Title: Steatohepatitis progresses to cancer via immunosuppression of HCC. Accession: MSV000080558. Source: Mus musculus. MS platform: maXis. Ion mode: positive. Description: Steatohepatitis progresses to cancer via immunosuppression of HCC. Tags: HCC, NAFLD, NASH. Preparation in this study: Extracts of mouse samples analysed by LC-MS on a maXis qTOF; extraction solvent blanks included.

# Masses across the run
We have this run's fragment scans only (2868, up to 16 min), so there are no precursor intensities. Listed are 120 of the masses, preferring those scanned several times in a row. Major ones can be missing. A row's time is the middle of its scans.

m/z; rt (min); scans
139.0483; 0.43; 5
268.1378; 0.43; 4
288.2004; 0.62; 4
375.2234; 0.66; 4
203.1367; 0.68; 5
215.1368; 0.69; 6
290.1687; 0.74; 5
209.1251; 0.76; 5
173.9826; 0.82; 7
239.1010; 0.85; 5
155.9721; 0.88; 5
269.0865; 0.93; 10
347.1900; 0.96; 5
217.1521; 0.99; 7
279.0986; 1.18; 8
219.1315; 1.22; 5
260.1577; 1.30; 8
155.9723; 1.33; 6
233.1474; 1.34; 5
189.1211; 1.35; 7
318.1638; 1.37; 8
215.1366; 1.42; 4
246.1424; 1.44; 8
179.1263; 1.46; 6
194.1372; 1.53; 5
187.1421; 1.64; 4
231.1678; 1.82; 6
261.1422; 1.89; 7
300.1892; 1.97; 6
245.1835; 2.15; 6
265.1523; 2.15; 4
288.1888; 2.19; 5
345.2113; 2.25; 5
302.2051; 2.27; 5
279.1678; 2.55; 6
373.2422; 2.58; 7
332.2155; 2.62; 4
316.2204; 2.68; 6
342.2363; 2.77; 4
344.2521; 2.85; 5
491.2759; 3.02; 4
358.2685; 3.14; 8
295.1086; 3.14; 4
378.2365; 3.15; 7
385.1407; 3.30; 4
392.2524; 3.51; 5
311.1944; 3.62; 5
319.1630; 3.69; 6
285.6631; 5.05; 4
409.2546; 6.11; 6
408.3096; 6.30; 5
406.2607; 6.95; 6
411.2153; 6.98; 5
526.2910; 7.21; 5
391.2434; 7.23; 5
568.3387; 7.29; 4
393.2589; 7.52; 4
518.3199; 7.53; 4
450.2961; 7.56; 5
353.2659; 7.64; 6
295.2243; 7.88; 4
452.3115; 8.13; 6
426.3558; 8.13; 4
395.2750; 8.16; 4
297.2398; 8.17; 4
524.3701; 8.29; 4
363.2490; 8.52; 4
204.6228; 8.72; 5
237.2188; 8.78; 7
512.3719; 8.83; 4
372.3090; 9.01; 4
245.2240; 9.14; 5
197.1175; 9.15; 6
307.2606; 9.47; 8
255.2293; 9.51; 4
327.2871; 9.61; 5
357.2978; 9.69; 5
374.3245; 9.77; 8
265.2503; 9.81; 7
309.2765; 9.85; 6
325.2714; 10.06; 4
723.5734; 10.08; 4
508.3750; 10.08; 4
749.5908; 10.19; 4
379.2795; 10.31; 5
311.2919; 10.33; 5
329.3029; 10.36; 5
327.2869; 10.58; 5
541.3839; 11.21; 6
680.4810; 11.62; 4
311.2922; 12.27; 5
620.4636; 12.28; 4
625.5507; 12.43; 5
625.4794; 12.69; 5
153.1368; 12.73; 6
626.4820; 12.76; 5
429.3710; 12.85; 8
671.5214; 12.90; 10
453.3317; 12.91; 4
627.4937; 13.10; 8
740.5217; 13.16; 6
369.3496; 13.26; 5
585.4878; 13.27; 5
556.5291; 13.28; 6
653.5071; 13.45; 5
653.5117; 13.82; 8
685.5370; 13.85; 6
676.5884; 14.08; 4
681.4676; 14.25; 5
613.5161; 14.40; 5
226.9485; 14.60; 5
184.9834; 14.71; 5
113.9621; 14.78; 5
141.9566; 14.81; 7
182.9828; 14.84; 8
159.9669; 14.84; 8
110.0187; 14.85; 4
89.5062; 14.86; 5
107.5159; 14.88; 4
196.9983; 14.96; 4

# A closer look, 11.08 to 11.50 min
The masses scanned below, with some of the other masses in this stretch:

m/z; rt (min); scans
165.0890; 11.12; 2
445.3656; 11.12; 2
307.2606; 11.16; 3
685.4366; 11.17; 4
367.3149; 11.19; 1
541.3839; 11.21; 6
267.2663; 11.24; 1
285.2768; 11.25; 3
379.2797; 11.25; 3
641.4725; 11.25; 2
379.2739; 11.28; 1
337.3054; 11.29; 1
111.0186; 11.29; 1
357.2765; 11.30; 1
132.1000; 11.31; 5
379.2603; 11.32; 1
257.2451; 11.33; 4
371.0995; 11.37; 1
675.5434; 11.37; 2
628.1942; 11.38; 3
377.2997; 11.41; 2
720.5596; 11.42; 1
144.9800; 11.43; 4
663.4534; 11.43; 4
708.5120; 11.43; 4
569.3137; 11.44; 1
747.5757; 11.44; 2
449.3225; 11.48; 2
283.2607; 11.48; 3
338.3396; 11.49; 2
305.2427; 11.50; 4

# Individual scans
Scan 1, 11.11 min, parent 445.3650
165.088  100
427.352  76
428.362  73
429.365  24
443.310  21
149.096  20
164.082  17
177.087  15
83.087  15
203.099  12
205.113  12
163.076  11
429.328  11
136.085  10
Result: Best ion formula, uncertain: C29H49O3+. (p = 0.83)

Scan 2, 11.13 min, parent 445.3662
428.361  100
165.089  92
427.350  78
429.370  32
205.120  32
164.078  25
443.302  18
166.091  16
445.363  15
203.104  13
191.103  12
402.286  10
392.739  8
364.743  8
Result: Fragment formulas: 427.350 C29H47O2+, 205.120 C13H17O2+, 203.104 C13H15O2+, 165.089 C10H13O2+. Ion C29H49O3+, likely [M+H]+ of C29H48O3; structure open. (p = 0.81).
Candidates for C29H48O3 [M+H]+, with the chance of each: Cc1c(C)c2c(c(C)c1O)CC(=O)C(C)(CCCC(C)CCCC(C)CCCC(C)C)O2 4%; Cc1c(C)c2c(c(C)c1O)CCC(C)(CCCC(C)CCCC(C)CCCC(C)C=O)O2 (in silico) 3%; Cc1c(C)c2c(c(C)c1O)CCC(C)(CCCC(C)CCCC(C)CCCC1(C)CO1)O2 (in silico) 3%; not listed 90%

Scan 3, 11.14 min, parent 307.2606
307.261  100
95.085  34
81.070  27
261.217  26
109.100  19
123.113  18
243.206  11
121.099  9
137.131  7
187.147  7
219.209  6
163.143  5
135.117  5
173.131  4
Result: Peaks explained: 261.217 C18H29O+, 95.085 C7H11+, 81.070 C6H9+. Likely the lipid FA 18:3 ethyl ester (C20H34O2, [M+H]+). (p = 0.80)

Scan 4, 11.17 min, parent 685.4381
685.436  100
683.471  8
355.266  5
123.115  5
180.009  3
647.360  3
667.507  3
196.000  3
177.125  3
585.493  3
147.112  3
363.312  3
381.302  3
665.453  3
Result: Best ion formula, uncertain: C42H63NaO4P+. This ion alone may not settle the call.

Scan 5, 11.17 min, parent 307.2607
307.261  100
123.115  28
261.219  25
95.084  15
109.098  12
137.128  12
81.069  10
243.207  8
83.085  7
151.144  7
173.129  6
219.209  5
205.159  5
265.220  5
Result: Assigned product ions: 261.219 C18H29O+, 243.207 C18H27+, 123.115 C9H15+, 109.098 C8H13+, 95.084 C7H11+, 81.069 C6H9+. Likely the lipid FA 18:3 ethyl ester (C20H34O2, [M+H]+). (p = 0.79)

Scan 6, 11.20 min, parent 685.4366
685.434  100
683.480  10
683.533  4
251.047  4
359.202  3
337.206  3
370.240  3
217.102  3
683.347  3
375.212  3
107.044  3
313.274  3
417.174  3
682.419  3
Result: Best ion formula, uncertain: C42H63NaO4P+. This ion alone may not settle the call.

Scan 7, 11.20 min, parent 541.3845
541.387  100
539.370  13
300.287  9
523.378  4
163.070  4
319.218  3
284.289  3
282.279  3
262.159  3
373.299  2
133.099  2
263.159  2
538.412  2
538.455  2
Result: Best ion formula, uncertain: C32H54NaO5+. This ion alone may not settle the call.

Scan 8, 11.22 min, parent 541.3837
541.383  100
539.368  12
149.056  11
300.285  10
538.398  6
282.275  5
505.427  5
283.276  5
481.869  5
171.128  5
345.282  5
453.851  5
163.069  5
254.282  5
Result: Best ion formula, uncertain: C32H54NaO5+. This ion alone may not settle the call.

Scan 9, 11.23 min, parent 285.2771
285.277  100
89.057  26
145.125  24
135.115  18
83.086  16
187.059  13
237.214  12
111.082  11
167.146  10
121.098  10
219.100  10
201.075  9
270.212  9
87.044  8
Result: Assigned product ions: 135.115 C10H15+, 83.086 C6H11+. Ion C18H37O2+, likely [M+H]+ of C18H36O2; structure open.

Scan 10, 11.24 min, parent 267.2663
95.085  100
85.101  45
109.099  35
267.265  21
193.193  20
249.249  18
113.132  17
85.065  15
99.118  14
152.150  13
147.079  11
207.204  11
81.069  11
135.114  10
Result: Peaks explained: 193.193 C14H25+, 109.099 C8H13+, 95.085 C7H11+, 85.101 C6H13+. The ion is C18H35O+. (p = 0.93)

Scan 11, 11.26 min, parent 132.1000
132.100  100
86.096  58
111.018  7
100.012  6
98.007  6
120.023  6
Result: Ion C6H14NO2+, likely [M+H]+ of C6H13NO2; structure open. (p = 0.76)

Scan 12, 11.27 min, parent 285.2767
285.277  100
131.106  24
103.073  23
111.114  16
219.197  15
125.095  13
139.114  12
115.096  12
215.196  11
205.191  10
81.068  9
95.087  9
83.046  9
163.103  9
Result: Assigned ions: 131.106 C7H15O2+, 103.073 C5H11O2+. Best ion formula, uncertain: C18H37O2+.

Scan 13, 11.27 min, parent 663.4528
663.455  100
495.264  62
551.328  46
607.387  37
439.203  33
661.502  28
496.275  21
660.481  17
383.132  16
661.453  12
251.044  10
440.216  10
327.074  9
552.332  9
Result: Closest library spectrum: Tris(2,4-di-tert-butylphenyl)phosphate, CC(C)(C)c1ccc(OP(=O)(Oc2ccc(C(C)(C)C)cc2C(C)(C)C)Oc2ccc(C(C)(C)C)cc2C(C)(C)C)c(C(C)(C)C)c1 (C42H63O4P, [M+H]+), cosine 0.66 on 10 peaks; too weak to name it. Precursor loses C4H8 to 607.387.

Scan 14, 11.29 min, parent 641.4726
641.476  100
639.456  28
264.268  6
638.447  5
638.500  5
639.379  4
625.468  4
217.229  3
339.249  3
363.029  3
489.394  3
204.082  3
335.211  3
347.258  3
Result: Best ion formula, uncertain: C40H65O6+. This scan alone may not settle the call.

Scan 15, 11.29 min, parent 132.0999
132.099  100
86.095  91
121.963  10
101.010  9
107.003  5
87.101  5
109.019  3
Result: Tentatively Leucine, CC(C)CC(N)C(=O)O or a related isomer (C6H13NO2, [M+H]+). (p = 0.55) Likely class: Carboxylic acids and derivatives. This scan alone may not settle the call.

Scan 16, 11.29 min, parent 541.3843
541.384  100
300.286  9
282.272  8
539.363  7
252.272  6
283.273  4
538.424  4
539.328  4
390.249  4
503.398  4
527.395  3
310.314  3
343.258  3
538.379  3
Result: Best ion formula, uncertain: C32H54NaO5+. This ion alone may not settle the call.

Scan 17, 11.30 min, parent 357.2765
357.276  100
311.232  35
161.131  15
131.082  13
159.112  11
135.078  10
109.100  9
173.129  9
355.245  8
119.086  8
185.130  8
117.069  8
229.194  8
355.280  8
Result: Fragments: 311.232 C22H31O+, 161.131 C12H17+, 135.078 C9H11O+. The ion is C24H37O2+. (p = 0.90)

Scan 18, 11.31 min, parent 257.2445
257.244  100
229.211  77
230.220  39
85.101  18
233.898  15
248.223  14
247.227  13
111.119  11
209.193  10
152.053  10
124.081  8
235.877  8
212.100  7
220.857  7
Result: Best ion formula, uncertain: C16H33O2+.

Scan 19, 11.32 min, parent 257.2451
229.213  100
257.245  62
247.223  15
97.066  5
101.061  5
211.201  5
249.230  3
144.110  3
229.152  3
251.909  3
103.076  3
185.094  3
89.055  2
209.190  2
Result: Tentatively Ethyl myristate, CCCCCCCCCCCCCC(=O)OCC or a related isomer (C16H32O2, [M+H]+). (p = 0.65) Likely class: Fatty Acyls. This scan alone may not settle the call.

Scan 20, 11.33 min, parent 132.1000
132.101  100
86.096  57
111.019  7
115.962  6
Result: Tentatively Leucine, CC(C)CC(N)C(=O)O or a related isomer (C6H13NO2, [M+H]+). (p = 0.55) Likely class: Carboxylic acids and derivatives.

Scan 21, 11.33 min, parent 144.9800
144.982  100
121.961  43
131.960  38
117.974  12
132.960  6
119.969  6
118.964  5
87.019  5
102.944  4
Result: Reads as inorganic or metal-containing ion. (p = 0.80)

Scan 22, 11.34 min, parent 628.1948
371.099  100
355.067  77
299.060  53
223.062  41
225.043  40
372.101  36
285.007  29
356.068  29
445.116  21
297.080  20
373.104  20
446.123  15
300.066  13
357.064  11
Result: Reads as siloxane background ion. (p = 0.95)

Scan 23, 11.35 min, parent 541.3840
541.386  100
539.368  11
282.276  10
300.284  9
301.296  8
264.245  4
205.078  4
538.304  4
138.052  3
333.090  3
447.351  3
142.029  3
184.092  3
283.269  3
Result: Best ion formula, uncertain: C32H54NaO5+. This ion alone may not settle the call.

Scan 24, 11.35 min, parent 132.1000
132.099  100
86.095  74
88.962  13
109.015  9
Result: Ion C6H14NO2+, likely [M+H]+ of C6H13NO2; structure open. (p = 0.80)

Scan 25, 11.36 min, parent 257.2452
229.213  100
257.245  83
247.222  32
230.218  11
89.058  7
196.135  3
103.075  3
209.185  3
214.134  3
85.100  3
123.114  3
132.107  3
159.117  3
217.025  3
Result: Tentatively Ethyl myristate, CCCCCCCCCCCCCC(=O)OCC or a related isomer (C16H32O2, [M+H]+). (p = 0.68)

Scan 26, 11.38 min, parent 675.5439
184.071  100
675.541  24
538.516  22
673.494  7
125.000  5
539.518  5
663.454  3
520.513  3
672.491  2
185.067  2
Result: Fragment formulas: 538.516 C34H68NO3+, 184.071 C5H15NO4P+. Ion C37H76N2O6P+, likely [M+H]+ of C37H75N2O6P; structure open. (p = 0.92)

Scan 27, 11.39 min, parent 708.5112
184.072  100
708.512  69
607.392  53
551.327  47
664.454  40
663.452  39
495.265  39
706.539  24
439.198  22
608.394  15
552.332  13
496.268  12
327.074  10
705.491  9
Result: Best ion formula, uncertain: C37H75NO9P+. This scan alone may not settle the call. (p = 0.70).
Candidates for C37H75NO9P [M]+, with the chance of each: CCCCCCCCCCCCCCCC(=O)OCC(COP(=O)(O)OCC[N+](C)(C)C)OC(=O)CCCCCCCCCCCOC 13%; not listed 87%

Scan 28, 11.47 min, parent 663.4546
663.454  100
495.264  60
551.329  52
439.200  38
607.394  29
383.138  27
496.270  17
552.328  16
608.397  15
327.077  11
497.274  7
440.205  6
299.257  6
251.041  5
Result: Peaks explained: 495.264 C30H40O4P+, 439.200 C26H32O4P+, 383.138 C22H24O4P+. Neutral formula C42H63O4P ([M+H]+); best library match Tris(2,4-di-tert-butylphenyl)phosphate, SMILES CC(C)(C)c1ccc(OP(=O)(Oc2ccc(C(C)(C)C)cc2C(C)(C)C)Oc2ccc(C(C)(C)C)cc2C(C)(C)C)c(C(C)(C)C)c1.

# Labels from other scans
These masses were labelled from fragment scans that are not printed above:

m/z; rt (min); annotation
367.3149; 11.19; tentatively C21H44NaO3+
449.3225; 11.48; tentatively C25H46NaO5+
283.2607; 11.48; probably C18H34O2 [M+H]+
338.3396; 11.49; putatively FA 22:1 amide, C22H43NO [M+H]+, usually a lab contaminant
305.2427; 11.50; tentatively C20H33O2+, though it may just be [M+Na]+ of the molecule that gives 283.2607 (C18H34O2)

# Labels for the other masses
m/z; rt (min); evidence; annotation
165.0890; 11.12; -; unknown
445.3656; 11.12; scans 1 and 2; probably C29H48O3 [M+H]+
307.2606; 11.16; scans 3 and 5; likely FA 18:3 ethyl ester, C20H34O2 [M+H]+
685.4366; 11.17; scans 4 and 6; tentatively C42H63NaO4P+
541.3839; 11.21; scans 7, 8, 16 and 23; tentatively C32H54NaO5+
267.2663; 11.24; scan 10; C18H35O+
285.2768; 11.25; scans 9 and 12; probably C18H36O2 [M+H]+
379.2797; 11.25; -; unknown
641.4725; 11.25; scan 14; tentatively C40H65O6+
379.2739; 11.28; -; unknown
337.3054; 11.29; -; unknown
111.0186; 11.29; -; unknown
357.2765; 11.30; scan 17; C24H37O2+
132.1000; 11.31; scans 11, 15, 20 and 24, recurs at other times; tentatively Leucine or an isomer, C6H13NO2 [M+H]+ (perhaps background, or a peak's tail)
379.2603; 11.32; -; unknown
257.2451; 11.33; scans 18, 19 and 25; tentatively Ethyl myristate or an isomer, C16H32O2 [M+H]+
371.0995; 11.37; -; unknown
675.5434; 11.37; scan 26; probably C37H75N2O6P [M+H]+
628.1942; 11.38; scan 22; probably a siloxane background ion
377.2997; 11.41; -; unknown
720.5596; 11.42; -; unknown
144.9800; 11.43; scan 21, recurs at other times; probably an inorganic or metal-containing ion (perhaps background, or a peak's tail)
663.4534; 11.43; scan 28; putatively Tris(2,4-di-tert-butylphenyl)phosphate, C42H63O4P [M+H]+, usually a lab contaminant
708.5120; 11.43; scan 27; tentatively C37H75NO9P+
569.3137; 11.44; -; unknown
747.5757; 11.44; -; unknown